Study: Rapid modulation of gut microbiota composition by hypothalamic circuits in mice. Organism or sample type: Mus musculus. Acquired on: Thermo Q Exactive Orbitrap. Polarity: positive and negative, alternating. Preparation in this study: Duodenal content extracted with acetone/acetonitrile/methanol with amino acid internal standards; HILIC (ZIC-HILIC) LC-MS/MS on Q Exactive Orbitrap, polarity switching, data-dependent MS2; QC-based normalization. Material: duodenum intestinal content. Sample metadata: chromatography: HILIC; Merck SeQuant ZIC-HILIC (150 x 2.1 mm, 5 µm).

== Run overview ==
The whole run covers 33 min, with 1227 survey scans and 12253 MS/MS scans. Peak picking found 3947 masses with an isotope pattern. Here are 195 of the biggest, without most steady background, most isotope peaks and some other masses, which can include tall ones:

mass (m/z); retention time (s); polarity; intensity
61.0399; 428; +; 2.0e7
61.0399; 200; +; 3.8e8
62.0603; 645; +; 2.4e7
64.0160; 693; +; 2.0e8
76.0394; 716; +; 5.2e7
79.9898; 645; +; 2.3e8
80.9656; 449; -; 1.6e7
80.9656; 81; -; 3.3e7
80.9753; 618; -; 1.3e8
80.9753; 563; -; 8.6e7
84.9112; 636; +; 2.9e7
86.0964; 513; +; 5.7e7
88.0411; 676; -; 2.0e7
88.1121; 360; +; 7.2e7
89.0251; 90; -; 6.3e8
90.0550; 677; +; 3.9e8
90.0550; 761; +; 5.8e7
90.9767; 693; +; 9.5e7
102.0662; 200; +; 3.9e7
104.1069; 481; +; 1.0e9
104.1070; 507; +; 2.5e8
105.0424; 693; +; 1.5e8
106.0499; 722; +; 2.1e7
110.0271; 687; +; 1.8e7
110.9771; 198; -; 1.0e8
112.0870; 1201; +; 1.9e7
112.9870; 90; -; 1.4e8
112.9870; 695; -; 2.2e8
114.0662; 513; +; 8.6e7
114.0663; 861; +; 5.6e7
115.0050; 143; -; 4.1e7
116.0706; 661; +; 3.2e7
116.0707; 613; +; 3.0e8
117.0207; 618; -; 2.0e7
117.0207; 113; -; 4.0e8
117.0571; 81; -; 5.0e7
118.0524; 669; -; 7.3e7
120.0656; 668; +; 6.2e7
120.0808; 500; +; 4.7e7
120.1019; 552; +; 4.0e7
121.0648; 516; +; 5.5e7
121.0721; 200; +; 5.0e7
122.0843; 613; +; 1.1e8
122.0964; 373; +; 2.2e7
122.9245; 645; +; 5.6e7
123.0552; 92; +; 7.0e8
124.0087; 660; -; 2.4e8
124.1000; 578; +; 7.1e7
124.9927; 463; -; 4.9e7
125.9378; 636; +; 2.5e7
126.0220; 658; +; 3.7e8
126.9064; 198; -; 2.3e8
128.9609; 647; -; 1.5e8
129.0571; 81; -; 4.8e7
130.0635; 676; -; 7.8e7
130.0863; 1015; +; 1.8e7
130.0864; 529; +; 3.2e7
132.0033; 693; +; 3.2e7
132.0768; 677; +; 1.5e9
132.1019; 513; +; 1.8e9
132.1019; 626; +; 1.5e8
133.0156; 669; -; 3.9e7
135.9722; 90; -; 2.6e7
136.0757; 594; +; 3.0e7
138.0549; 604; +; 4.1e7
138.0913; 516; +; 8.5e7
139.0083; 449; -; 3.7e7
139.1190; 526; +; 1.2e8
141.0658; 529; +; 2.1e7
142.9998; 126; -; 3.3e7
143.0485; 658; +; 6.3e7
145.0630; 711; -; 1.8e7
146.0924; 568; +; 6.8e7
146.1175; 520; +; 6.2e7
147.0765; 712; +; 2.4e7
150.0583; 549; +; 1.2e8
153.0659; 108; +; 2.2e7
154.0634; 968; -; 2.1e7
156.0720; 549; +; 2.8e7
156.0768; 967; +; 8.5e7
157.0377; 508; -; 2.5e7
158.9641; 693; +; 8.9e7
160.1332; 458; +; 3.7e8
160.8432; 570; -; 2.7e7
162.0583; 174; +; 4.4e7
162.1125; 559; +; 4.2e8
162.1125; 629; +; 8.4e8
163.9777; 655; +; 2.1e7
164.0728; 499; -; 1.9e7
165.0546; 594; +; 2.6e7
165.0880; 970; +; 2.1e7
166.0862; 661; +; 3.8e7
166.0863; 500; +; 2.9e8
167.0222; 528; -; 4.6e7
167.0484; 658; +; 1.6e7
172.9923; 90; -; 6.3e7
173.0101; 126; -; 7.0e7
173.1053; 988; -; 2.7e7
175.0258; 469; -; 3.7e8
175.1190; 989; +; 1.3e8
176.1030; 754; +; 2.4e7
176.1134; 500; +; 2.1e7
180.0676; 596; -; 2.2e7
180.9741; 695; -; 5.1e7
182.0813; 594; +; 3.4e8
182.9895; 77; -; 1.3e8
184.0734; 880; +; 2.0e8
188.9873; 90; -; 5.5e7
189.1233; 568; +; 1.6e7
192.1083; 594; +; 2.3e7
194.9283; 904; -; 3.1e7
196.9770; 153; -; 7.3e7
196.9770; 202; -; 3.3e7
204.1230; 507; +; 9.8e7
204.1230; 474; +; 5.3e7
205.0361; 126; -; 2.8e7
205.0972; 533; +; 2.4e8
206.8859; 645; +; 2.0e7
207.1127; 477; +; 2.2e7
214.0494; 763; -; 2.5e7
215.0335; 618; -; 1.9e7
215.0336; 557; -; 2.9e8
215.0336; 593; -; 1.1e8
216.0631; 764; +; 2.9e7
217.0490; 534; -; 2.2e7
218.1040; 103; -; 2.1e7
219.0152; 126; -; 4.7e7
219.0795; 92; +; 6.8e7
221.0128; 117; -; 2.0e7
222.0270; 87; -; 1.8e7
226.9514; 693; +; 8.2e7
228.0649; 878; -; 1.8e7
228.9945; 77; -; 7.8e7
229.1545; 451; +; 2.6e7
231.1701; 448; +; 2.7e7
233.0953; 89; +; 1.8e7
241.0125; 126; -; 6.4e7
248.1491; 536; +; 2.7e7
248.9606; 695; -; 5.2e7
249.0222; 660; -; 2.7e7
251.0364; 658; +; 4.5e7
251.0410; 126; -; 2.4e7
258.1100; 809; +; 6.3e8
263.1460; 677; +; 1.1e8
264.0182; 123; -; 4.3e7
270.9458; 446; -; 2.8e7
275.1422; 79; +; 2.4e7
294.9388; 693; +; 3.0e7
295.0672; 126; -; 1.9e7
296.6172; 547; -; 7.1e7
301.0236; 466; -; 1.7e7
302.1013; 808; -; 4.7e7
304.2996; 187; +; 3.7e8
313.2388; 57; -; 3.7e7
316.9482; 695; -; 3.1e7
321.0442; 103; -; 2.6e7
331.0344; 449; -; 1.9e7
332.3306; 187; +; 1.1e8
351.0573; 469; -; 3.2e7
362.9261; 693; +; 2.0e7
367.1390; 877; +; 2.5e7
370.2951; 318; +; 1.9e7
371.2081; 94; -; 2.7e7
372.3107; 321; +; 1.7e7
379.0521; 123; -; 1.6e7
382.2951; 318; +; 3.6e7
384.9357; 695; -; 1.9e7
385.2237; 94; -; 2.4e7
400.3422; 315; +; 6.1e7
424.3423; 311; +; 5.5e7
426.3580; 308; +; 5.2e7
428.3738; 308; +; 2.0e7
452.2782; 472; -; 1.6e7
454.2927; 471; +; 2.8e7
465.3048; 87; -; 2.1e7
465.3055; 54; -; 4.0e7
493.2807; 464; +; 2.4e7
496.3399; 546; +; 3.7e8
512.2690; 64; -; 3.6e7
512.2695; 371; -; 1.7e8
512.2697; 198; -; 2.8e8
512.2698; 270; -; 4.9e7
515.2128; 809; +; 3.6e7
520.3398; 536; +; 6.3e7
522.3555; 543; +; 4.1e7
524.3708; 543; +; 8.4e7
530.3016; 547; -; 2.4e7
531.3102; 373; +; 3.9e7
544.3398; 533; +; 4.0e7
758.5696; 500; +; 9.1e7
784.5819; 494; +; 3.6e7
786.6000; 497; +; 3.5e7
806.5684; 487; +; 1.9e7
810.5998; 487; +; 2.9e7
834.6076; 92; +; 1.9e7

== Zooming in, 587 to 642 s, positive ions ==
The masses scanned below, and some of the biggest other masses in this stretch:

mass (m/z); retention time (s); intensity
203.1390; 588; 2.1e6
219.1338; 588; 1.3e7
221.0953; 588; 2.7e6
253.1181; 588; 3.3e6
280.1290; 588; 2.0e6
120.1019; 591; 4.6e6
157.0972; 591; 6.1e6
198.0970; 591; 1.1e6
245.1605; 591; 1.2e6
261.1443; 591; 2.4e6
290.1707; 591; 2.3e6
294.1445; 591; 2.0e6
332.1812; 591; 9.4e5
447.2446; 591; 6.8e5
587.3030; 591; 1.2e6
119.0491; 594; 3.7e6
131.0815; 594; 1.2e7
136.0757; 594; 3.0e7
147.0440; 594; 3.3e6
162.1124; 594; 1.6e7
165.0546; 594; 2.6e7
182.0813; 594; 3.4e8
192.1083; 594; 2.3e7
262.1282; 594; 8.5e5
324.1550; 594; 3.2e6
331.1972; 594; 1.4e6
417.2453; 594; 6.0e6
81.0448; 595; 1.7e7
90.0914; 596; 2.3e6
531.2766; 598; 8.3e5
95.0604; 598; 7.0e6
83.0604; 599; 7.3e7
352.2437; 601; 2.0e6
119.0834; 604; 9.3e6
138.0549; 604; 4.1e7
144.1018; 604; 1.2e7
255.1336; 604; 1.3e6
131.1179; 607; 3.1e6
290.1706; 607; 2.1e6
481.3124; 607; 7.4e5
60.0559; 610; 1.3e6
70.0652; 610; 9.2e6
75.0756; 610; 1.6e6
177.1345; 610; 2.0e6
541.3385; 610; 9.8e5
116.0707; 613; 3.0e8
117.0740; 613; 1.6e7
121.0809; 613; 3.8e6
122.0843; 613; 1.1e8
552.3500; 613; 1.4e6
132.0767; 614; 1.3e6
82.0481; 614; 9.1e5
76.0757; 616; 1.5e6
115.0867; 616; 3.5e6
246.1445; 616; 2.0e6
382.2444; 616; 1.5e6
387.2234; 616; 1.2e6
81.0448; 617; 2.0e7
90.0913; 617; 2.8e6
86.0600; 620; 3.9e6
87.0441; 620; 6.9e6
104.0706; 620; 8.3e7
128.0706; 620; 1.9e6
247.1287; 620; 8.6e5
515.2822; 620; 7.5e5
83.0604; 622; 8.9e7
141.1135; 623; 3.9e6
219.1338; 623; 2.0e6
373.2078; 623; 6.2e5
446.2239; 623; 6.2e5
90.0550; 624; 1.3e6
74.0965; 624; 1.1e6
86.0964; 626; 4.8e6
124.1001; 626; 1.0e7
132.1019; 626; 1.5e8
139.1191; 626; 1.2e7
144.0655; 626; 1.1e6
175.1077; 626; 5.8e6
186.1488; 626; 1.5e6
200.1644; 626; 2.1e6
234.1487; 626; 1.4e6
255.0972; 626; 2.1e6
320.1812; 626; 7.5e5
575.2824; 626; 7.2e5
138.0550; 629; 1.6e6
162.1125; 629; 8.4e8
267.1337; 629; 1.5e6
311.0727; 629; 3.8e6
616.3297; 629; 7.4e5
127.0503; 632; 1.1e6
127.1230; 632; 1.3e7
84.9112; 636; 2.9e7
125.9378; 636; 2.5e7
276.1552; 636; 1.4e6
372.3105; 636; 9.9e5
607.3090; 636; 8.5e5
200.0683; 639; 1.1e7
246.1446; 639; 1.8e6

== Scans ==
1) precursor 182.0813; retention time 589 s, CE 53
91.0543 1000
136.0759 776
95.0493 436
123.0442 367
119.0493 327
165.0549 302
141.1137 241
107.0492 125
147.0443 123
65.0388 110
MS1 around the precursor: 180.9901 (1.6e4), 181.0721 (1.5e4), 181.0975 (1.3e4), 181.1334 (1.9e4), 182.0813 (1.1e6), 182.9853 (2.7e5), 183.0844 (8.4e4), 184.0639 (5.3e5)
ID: [M+H]+ of Tyrosine (C9H11NO3); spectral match. C(N)(Cc1ccc(O)cc1)C(=O)O. Belongs to Organic acids and derivatives / Carboxylic acids and derivatives.
Peak formulas, by exact mass: 65.0388 C5H5+; 91.0543 C7H7+ benzyl/tropylium; 95.0493 C6H7O+ (*c1ccc(O)cc1); 107.0492 C7H7O+ hydroxybenzyl; 119.0493 C8H7O+ (CH5NO2 lost); 123.0442 C7H7O2+ (C2H5NO lost); 136.0759 C8H10NO+ tyrosine immonium; 147.0443 C9H7O2+ (H2O + NH3 lost); 165.0549 C9H9O3+ (NH3 lost)

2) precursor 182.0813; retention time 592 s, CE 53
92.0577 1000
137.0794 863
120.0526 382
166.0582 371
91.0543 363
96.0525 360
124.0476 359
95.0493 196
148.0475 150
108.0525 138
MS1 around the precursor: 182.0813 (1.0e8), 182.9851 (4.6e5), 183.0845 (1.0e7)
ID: Ion formula C9H12NO3+; adduct and structure open. Much of the strong signal is not assigned to this ion.

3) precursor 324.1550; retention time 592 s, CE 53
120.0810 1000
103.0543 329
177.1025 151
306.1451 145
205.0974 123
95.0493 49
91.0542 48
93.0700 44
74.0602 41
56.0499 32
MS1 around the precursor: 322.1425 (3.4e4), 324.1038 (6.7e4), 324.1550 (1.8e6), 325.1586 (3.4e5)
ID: C15H22N3O5+; most likely C15H21N3O5 as [M+H]+. No structure assigned. Estimated probability 0.99. Likely class: Carboxylic acids and derivatives.
Peak formulas, by exact mass: 74.0602 C3H8NO+; 91.0542 C7H7+; 93.0700 C7H9+; 95.0493 C6H7O+; 103.0543 C8H7+; 120.0810 C8H10N+; 177.1025 C10H13N2O+; 205.0974 C11H13N2O2+; 306.1451 C15H20N3O4+ (H2O lost)
Ranked candidates for C15H21N3O5 [M+H]+: Gly-Phe-Thr, CC(O)C(NC(=O)C(Cc1ccccc1)NC(=O)CN)C(=O)O: 0.28; something else: 0.72

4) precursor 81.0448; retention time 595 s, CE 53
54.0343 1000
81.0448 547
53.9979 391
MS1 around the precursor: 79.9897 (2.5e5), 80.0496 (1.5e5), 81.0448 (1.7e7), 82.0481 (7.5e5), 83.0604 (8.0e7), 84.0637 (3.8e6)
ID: C4H5N2+; most likely C4H4N2 as [M+H]+. No structure assigned. Estimated probability 0.88.
Peak formulas, by exact mass: 54.0343 C3H4N+ (HCN lost); 81.0448 C4H5N2+ (precursor)
Ranked candidates for C4H4N2 [M+H]+: Pyrimidine, c1cncnc1: 0.29; Pyridazine, c1ccnnc1: 0.07; Pyrazine, c1cnccn1: 0.07; something else: 0.57

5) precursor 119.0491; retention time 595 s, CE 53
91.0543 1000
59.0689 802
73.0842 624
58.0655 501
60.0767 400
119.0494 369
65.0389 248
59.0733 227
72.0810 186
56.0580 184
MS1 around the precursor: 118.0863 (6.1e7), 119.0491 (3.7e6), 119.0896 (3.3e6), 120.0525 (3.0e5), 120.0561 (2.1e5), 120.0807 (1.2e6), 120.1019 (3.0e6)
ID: Elutes with scan 1, whose fragments include this mass, so it may be a piece broken off in the ion source. From this scan alone: Ion formula C8H7O+; adduct and structure open. A better scan would help confirm this.

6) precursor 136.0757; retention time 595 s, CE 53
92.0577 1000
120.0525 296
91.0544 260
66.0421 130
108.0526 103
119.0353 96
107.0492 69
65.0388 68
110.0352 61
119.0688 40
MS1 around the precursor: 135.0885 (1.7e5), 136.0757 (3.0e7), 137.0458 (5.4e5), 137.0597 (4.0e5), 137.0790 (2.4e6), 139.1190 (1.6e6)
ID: Appears at about the same time as scan 1, which has this ion among its fragments, so it may be a piece broken off in the ion source. From this scan alone: Ion formula C8H10NO+; adduct and structure open. Much of the strong signal is not assigned to this ion.

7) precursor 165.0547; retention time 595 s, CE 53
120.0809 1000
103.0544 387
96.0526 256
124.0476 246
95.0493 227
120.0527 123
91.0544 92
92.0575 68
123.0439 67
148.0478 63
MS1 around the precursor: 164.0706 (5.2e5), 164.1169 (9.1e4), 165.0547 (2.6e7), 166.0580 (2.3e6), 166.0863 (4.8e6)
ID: Elutes with scan 1, and together they fit one molecule, C9H11NO3, as [M+H]+ there and [M+H-NH3]+ here. Without that clue: By mass alone: 123.0439 C7H7O2+, 103.0544 C8H7+, 95.0493 C6H7O+, 91.0544 C7H7+. Formula: undetermined. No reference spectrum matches.

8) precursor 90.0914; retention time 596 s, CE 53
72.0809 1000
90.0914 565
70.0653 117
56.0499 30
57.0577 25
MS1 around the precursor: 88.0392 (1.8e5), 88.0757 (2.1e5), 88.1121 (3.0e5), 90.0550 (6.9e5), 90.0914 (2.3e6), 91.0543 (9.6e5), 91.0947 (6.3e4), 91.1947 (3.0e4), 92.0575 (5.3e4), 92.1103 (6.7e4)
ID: [M+H]+ of C4H11NO, probably Dimethylethanolamine, CN(C)CCO. Estimated probability 0.77. Likely class: Organonitrogen compounds.
Peak formulas, by exact mass: 72.0809 C4H10N+ (H2O lost); 90.0914 C4H12NO+ (precursor)
Ranked candidates for C4H11NO [M+H]+: Dimethylethanolamine, CN(C)CCO: 0.77; something else: 0.23

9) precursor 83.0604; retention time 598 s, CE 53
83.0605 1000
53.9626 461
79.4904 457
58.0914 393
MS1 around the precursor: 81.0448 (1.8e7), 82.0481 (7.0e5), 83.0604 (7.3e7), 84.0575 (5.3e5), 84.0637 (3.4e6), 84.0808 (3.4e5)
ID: Ion formula C4H7N2+; adduct and structure open. A better scan would help confirm this. Much of the strong signal is not assigned to this ion.

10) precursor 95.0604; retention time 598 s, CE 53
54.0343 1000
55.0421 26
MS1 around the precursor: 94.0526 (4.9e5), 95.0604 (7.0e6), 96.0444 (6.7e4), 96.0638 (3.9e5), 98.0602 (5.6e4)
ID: Ion formula C5H7N2+; adduct and structure open. Estimated probability 1.00.
Peak formulas, by exact mass: 54.0343 C3H4N+ (C2H3N lost)

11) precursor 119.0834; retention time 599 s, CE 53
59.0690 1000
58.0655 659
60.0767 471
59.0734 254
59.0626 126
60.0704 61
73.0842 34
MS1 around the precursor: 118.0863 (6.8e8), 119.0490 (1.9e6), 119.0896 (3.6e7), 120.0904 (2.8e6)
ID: By mass alone: 58.0655 C3H8N+. Formula: undetermined. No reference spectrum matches. The spectrum may be mixed.

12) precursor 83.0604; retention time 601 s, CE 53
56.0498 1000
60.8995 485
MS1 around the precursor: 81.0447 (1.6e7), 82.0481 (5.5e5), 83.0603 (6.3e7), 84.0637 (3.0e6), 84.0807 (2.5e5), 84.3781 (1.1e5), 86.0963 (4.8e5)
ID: Ion formula C4H7N2+; adduct and structure open. A better scan would help confirm this. Estimated probability 0.98.
Peak formulas, by exact mass: 56.0498 C3H6N+ (HCN lost)
Ranked candidates for C4H6N2 [M+H]+: Fomepizole, Cc1cn[nH]c1: 0.13; 1-Methylimidazole, Cn1ccnc1: 0.03; something else: 0.84

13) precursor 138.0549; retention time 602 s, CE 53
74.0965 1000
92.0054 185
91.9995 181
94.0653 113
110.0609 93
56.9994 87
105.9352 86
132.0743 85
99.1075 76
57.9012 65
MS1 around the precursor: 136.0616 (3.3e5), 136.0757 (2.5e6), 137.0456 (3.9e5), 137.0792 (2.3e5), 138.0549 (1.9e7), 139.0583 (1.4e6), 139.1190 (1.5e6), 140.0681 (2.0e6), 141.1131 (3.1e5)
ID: Best ion formula, uncertain: C7H8NO2+. A better scan would help confirm this. Much of the strong signal is not assigned to this ion.

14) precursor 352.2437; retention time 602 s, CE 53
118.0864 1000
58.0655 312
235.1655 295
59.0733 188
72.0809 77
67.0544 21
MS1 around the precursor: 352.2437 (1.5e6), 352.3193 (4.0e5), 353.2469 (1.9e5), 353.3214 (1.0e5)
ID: By mass alone: 118.0864 C5H12NO2+, 72.0809 C4H10N+, 58.0655 C3H8N+. Formula: undetermined. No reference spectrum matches.

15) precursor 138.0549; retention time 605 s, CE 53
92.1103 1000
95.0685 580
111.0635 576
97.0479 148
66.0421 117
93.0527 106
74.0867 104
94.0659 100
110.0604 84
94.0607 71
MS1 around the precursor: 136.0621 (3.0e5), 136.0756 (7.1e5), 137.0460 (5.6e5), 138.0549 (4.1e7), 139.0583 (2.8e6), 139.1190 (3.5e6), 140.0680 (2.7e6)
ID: Best ion formula, uncertain: C7H8NO2+. Much of the strong signal is not assigned to this ion.

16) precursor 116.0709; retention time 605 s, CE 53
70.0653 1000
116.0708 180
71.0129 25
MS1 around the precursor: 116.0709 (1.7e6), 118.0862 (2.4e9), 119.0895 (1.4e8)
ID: C5H10NO2+; most likely C5H9NO2 as [M+H]+. No structure assigned. Estimated probability 0.71. Likely class: Carboxylic acids and derivatives.
Peak formulas, by exact mass: 70.0653 C4H8N+ (CH2O2 lost); 116.0708 C5H10NO2+ (precursor)
Ranked candidates for C5H9NO2 [M+H]+: Proline, O=C(O)C1CCCN1: 0.34; something else: 0.66

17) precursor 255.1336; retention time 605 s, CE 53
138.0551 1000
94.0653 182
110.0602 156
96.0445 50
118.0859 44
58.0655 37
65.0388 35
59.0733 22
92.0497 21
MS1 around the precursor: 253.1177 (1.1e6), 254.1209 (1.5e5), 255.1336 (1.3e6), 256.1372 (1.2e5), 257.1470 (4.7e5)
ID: Candidate ion formulas, none certain: C12H19N2O4+ 0.87. Assuming C12H19N2O4+: fragment formulas: 138.0551 C7H8NO2+, 118.0859 C5H12NO2+, 110.0602 C6H8NO+, 96.0445 C5H6NO+, 94.0653 C6H8N+. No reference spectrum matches.

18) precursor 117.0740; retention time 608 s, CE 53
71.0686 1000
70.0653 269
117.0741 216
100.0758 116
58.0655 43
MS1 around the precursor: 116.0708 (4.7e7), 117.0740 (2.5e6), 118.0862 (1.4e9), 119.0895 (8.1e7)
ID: Ion formula C5H10NO2+; adduct and structure open. What was isolated is the M+1 isotope of that ion.

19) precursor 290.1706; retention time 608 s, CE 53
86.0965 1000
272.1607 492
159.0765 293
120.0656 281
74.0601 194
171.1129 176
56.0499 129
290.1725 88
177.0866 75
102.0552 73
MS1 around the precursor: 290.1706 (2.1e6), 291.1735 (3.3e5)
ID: C12H24N3O5+; most likely C12H23N3O5 as [M+H]+. No structure assigned. Estimated probability 0.95.
Peak formulas, by exact mass: 56.0499 C3H6N+; 74.0601 C3H8NO+; 86.0965 C5H12N+; 102.0552 C4H8NO2+; 120.0656 C4H10NO3+; 159.0765 C6H11N2O3+; 171.1129 C8H15N2O2+; 177.0866 C6H13N2O4+; 272.1607 C12H22N3O4+ (H2O lost); 290.1725 C12H24N3O5+ (precursor)

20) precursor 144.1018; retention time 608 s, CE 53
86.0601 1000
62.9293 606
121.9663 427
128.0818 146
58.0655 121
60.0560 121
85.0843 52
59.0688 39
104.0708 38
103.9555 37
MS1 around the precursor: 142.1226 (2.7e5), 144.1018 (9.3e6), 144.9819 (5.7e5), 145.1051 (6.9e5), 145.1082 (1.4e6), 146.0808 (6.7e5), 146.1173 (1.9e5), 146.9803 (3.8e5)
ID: Ion formula C7H14NO2+; adduct and structure open.

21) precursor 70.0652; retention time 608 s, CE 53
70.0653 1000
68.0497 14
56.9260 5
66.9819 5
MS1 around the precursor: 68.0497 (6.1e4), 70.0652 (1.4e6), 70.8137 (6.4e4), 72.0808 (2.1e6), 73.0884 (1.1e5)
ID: Comes out with scan 16, which has this ion among its fragments, so it may be a piece broken off in the ion source. Without that clue: Ion formula C4H8N+; adduct and structure open.

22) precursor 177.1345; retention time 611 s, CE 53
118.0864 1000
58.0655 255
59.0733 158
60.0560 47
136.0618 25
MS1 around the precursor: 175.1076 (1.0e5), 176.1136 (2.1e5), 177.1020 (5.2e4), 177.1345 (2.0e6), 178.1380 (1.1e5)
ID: Best ion formula, uncertain: C6H17N4O2+. Estimated probability 0.63.
Peak formulas, by exact mass: 58.0655 C3H8N+; 118.0864 C5H12NO2+ (CH5N3 lost)

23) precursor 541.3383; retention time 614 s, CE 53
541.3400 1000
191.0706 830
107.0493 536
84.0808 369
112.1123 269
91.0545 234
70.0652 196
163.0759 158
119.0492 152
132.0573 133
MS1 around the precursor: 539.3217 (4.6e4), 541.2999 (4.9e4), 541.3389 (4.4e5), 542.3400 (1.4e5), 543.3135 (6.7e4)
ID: Best ion formula, uncertain: C30H45N4O5+. Estimated probability 0.80. Likely class: Cinnamic acids and derivatives.
Peak formulas, by exact mass: 70.0652 C4H8N+; 84.0808 C5H10N+; 91.0545 C7H7+; 107.0493 C7H7O+; 112.1123 C7H14N+; 119.0492 C8H7O+; 132.0573 C9H8O+•; 163.0759 C10H11O2+; 191.0706 C11H11O3+; 541.3400 C30H45N4O5+ (precursor)

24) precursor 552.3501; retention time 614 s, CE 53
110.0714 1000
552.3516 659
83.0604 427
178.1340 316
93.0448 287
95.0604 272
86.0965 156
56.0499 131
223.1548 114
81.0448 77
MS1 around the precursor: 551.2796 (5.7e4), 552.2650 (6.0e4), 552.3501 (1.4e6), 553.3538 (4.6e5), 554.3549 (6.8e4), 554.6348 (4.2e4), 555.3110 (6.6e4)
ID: By mass alone: 110.0714 C5H8N3+, 95.0604 C5H7N2+, 93.0448 C5H5N2+, 86.0965 C5H12N+, 83.0604 C4H7N2+, 81.0448 C4H5N2+, 56.0499 C3H6N+. Candidate ion formulas, none certain: C26H46N7O6+ 0.12. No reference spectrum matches.

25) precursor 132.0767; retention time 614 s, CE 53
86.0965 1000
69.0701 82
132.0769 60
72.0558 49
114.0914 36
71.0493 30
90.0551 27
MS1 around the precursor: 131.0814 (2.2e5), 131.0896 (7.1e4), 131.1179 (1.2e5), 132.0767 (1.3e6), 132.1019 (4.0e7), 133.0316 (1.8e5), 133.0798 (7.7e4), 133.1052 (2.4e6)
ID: Ion formula C4H10N3O2+; adduct and structure open. Much of the strong signal is not assigned to this ion. The spectrum may be mixed.

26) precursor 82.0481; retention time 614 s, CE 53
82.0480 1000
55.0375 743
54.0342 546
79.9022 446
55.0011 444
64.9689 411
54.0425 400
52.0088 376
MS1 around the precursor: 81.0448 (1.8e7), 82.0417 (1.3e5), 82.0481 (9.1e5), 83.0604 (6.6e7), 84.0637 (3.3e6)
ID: Ion formula C4H5N2+; adduct and structure open. What was isolated is the M+1 isotope of that ion.

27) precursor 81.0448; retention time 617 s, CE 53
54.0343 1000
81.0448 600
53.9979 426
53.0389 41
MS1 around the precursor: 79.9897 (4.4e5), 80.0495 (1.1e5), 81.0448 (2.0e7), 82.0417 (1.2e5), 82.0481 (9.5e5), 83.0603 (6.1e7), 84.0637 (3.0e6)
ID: C4H5N2+; most likely C4H4N2 as [M+H]+. No structure assigned. Estimated probability 0.87.
Peak formulas, by exact mass: 54.0343 C3H4N+ (HCN lost); 81.0448 C4H5N2+ (precursor)
Ranked candidates: Pyrimidine, c1cncnc1 as [M+H]+: 0.34; 1H-imidazol-5-ylmethanol, OCc1cnc[nH]1 as [M+H-H2O]+: 0.07; Pyrazine, c1cnccn1 as [M+H]+: 0.03; something else: 0.56

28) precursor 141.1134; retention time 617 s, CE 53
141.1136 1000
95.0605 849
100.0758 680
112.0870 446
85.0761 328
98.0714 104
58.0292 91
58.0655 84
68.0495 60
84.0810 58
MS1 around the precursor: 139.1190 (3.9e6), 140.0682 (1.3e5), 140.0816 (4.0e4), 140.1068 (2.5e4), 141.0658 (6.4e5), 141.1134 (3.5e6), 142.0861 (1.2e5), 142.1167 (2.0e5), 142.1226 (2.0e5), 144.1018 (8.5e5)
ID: [M+H]+ of C6H12N4, probably Methenamine, C1N2CN3CN1CN(C2)C3. Estimated probability 0.83. Likely class: Diazinanes.
Peak formulas, by exact mass: 58.0655 C3H8N+ (C3H5N3 lost); 68.0495 C4H6N+ (C2H7N3 lost); 84.0810 C5H10N+ (CH3N3 lost); 85.0761 C4H9N2+ (C2H4N2 lost); 95.0605 C5H7N2+ (CH6N2 lost); 98.0714 C4H8N3+ (C2H5N lost); 112.0870 C5H10N3+ (CH3N lost); 141.1136 C6H13N4+ (precursor)
Ranked candidates for C6H12N4 [M+H]+: Methenamine, C1N2CN3CN1CN(C2)C3: 0.83; something else: 0.17

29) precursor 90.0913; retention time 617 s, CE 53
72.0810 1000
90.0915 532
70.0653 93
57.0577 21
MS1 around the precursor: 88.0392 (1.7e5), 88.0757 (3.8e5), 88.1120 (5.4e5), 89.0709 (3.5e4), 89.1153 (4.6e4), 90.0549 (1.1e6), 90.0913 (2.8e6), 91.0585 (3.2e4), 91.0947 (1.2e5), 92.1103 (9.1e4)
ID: [M+H]+ of C4H11NO, probably Dimethylethanolamine, CN(C)CCO. Estimated probability 0.77. Likely class: Organonitrogen compounds.
Peak formulas, by exact mass: 72.0810 C4H10N+ (H2O lost); 90.0915 C4H12NO+ (precursor)
Ranked candidates for C4H11NO [M+H]+: Dimethylethanolamine, CN(C)CCO: 0.77; something else: 0.23

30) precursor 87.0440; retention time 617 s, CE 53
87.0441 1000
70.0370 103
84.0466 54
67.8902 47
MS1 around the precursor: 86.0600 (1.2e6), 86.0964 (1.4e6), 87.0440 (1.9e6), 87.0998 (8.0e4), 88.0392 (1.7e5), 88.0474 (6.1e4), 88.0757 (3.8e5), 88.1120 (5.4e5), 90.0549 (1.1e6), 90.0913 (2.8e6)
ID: Ion formula C4H7O2+; adduct and structure open. Another ion of the same compound would help confirm this.

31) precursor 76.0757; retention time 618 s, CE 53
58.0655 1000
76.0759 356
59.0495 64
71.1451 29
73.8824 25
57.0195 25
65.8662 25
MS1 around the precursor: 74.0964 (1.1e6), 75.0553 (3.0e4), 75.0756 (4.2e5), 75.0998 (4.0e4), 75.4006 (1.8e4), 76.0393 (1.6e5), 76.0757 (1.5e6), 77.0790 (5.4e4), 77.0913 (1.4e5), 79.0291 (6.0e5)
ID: C3H10NO+; most likely C3H9NO as [M+H]+. No structure assigned. Estimated probability 0.88. Likely class: Organonitrogen compounds.
Peak formulas, by exact mass: 58.0655 C3H8N+ (H2O lost); 59.0495 C3H7O+ (NH3 lost); 76.0759 C3H10NO+ (precursor)
Ranked candidates for C3H9NO [M+H]+: Trimethylamine N-oxide, C[N+](C)(C)[O-]: 0.34; 1-Amino-2-propanol, CC(O)CN: 0.17; Alaninol, CC(N)CO: 0.03; something else: 0.46

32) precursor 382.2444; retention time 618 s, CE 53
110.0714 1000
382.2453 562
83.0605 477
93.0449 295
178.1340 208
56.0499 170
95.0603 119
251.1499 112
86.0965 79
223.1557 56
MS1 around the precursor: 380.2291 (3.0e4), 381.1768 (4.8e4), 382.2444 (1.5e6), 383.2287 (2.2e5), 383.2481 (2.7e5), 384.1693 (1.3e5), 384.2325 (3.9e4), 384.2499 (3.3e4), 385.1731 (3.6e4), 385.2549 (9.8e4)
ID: C18H32N5O4+; most likely C18H31N5O4 as [M+H]+. No structure assigned. Estimated probability 0.95. Likely class: Polypeptides.
Peak formulas, by exact mass: 56.0499 C3H6N+; 83.0605 C4H7N2+; 86.0965 C5H12N+; 93.0449 C5H5N2+; 95.0603 C5H7N2+; 110.0714 C5H8N3+; 178.1340 C10H16N3+; 223.1557 C11H19N4O+; 251.1499 C12H19N4O2+; 382.2453 C18H32N5O4+ (precursor)
Ranked candidates for C18H31N5O4 [M+H]+: CC(C)CC(N)C(=O)NC(Cc1cnc[nH]1)C(=O)NC(CC(C)C)C(=O)O: 0.15; CCC(C)C(NC(=O)C(Cc1cnc[nH]1)NC(=O)C(N)CC(C)C)C(=O)O: 0.09; CCC(C)C(N)C(=O)NC(Cc1cnc[nH]1)C(=O)NC(CC(C)C)C(=O)O: 0.05; CCC(C)C(N)C(=O)NC(Cc1cnc[nH]1)C(=O)NC(C(=O)O)C(C)CC: 0.04; something else: 0.67

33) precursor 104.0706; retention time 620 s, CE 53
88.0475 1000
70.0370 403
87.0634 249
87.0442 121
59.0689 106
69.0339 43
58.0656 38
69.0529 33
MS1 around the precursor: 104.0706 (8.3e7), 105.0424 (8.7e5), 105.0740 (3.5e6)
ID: Ion formula C4H10NO2+; adduct and structure open. Much of the strong signal is not assigned to this ion.

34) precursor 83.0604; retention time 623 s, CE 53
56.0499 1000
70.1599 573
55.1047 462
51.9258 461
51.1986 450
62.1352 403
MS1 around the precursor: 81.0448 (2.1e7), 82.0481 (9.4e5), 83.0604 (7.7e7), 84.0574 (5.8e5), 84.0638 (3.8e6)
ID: Ion formula C4H7N2+; adduct and structure open. A better scan would help confirm this. Much of the strong signal is not assigned to this ion.

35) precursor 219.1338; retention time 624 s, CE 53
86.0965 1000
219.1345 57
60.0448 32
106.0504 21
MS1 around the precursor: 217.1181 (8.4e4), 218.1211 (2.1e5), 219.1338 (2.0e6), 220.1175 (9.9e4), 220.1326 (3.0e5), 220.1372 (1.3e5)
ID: Ion formula C9H19N2O4+; adduct and structure open. Estimated probability 0.99. Likely class: Carboxylic acids and derivatives.
Peak formulas, by exact mass: 86.0965 C5H12N+; 219.1345 C9H19N2O4+ (precursor)

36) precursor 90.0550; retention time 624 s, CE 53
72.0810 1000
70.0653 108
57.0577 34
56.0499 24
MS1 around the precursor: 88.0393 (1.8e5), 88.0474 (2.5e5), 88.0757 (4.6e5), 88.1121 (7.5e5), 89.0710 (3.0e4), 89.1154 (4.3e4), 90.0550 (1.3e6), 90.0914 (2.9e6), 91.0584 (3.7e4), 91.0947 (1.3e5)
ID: Ion formula C3H8NO2+; adduct and structure open. Much of the strong signal is not assigned to this ion. The spectrum may be mixed.

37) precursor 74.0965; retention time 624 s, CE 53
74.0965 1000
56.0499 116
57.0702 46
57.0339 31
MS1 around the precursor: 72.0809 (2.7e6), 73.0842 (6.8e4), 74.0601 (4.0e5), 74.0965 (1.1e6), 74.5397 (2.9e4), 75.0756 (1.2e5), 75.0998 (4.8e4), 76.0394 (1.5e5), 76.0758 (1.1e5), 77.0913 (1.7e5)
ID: Best ion formula, uncertain: C4H12N+.

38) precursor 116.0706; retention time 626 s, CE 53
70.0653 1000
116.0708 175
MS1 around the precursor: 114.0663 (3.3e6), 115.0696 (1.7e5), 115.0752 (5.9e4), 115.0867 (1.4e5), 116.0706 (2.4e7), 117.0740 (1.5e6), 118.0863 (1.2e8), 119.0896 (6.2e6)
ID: Best structure, with high confidence: Proline, O=C(O)C1CCCN1 (C5H9NO2, [M+H]+). Estimated probability 0.90. Likely class: Carboxylic acids and derivatives. A better scan would help confirm this.
Peak formulas, by exact mass: 70.0653 C4H8N+ pyrrolinium (proline/pyrrolidine immonium); 116.0708 C5H10NO2+ (precursor)
Ranked candidates for C5H9NO2 [M+H]+: Proline, O=C(O)C1CCCN1: 0.90; something else: 0.10

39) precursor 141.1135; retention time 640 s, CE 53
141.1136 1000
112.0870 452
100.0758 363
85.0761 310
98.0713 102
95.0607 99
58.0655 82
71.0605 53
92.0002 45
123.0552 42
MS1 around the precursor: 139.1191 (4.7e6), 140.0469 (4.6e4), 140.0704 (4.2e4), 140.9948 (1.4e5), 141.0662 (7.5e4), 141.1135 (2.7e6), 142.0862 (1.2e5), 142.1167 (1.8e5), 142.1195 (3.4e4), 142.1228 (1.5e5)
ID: [M+H]+ of C6H12N4, probably Methenamine, C1N2CN3CN1CN(C2)C3. Estimated probability 0.79. Likely class: Diazinanes.
Peak formulas, by exact mass: 58.0655 C3H8N+ (C3H5N3 lost); 71.0605 C3H7N2+ (C3H6N2 lost); 85.0761 C4H9N2+ (C2H4N2 lost); 95.0607 C5H7N2+ (CH6N2 lost); 98.0713 C4H8N3+ (C2H5N lost); 112.0870 C5H10N3+ (CH3N lost); 141.1136 C6H13N4+ (precursor)
Ranked candidates for C6H12N4 [M+H]+: Methenamine, C1N2CN3CN1CN(C2)C3: 0.79; something else: 0.21

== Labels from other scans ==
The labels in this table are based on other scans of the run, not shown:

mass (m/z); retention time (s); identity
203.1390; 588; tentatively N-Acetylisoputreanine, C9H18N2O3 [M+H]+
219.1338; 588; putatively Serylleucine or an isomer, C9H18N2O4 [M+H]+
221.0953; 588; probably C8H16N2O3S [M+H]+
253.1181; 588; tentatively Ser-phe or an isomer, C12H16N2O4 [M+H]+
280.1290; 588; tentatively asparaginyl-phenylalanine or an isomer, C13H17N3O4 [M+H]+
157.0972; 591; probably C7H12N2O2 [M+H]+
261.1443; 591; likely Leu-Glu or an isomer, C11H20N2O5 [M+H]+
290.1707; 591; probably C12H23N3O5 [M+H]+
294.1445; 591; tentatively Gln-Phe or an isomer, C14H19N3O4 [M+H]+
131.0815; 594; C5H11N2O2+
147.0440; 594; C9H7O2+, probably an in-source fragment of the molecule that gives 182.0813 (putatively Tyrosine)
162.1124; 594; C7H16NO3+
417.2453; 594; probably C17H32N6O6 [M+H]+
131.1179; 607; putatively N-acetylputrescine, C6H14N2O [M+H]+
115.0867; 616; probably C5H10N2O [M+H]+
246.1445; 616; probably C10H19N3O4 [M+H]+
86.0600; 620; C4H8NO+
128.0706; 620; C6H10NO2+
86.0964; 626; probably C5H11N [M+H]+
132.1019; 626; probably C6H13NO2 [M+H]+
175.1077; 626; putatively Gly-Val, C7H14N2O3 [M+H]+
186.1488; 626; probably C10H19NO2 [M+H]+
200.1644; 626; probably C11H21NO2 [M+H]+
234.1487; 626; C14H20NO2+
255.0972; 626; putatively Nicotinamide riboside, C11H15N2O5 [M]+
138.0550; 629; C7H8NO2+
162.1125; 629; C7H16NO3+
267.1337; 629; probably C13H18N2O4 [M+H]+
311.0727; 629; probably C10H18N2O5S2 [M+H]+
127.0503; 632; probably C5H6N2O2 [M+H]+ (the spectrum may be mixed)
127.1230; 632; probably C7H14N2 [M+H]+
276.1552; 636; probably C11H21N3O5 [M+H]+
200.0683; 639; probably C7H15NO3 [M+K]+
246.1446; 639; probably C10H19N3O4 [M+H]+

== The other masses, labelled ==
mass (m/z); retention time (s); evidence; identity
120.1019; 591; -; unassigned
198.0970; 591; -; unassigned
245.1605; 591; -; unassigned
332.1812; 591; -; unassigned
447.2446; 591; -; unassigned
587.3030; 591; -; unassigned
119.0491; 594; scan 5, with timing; C8H7O+, probably an in-source fragment of the molecule that gives 182.0813 (putatively Tyrosine)
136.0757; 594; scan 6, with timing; C8H10NO+, probably an in-source fragment of the molecule that gives 182.0813 (putatively Tyrosine)
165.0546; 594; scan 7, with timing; probably [M+H-NH3]+ of the molecule that gives 182.0813 (putatively Tyrosine)
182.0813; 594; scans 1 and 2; putatively Tyrosine, C9H11NO3 [M+H]+
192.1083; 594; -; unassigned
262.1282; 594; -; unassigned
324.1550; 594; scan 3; probably C15H21N3O5 [M+H]+
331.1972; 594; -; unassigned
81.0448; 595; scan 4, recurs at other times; probably C4H4N2 [M+H]+ (perhaps background, or a peak's tail)
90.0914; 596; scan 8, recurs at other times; likely Dimethylethanolamine, C4H11NO [M+H]+ (perhaps background, or a peak's tail)
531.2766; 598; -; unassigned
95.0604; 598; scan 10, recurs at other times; C5H7N2+ (perhaps background, or a peak's tail)
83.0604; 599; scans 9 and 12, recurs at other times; probably C4H7N2+ (the spectrum may be mixed) (perhaps background, or a peak's tail)
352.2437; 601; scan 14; unassigned
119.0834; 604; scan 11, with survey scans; probably an isotope peak of 118.0862
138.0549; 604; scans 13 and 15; tentatively C7H8NO2+ (the spectrum may be mixed)
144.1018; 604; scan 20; probably C7H14NO2+
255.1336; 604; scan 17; unassigned
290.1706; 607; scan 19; probably C12H23N3O5 [M+H]+
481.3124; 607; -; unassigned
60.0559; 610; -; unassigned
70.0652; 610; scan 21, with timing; C4H8N+, probably an in-source fragment of the molecule that gives 116.0707 (likely Proline)
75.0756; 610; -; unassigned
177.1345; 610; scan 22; tentatively C6H17N4O2+
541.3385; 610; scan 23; tentatively C30H45N4O5+
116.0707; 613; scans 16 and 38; likely Proline, C5H9NO2 [M+H]+
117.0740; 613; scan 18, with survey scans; probably an isotope peak of 116.0707
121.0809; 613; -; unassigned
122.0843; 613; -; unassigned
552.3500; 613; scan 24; unassigned
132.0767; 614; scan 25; probably C4H10N3O2+ (the spectrum may be mixed)
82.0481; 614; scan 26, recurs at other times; perhaps an isotope peak of C4H5N2+ (perhaps background, or a peak's tail)
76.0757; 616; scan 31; probably C3H9NO [M+H]+
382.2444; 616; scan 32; probably C18H31N5O4 [M+H]+
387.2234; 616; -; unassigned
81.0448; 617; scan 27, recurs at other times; probably C4H4N2 [M+H]+ (perhaps background, or a peak's tail)
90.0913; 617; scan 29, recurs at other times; likely Dimethylethanolamine, C4H11NO [M+H]+ (perhaps background, or a peak's tail)
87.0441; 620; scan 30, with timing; C4H7O2+, probably an in-source fragment of the molecule that gives 104.0706 (C4H10NO2+)
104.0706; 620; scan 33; probably C4H10NO2+ (the spectrum may be mixed)
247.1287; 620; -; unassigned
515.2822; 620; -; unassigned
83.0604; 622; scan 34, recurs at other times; probably C4H7N2+ (the spectrum may be mixed) (perhaps background, or a peak's tail)
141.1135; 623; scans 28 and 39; likely Methenamine, C6H12N4 [M+H]+, usually a lab contaminant
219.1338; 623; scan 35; C9H19N2O4+
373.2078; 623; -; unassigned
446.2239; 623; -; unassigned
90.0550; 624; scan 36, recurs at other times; probably C3H8NO2+ (the spectrum may be mixed) (perhaps background, or a peak's tail)
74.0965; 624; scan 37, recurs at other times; tentatively C4H12N+ (perhaps background, or a peak's tail)
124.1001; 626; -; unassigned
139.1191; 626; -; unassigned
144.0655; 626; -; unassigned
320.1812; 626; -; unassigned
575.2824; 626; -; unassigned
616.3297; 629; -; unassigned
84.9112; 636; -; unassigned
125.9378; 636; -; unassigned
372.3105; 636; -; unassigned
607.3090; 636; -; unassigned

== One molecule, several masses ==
- At 594 s, 5 masses probably come from one molecule, putatively Tyrosine (C9H11NO3): 182.0813 [M+H]+, 165.0546 [M+H-NH3]+, 119.0491 fragment, 136.0757 fragment and 147.0440 fragment.
- At 613 s, 2 masses probably come from one molecule, likely Proline (C5H9NO2): 116.0707 [M+H]+ and 70.0652 fragment.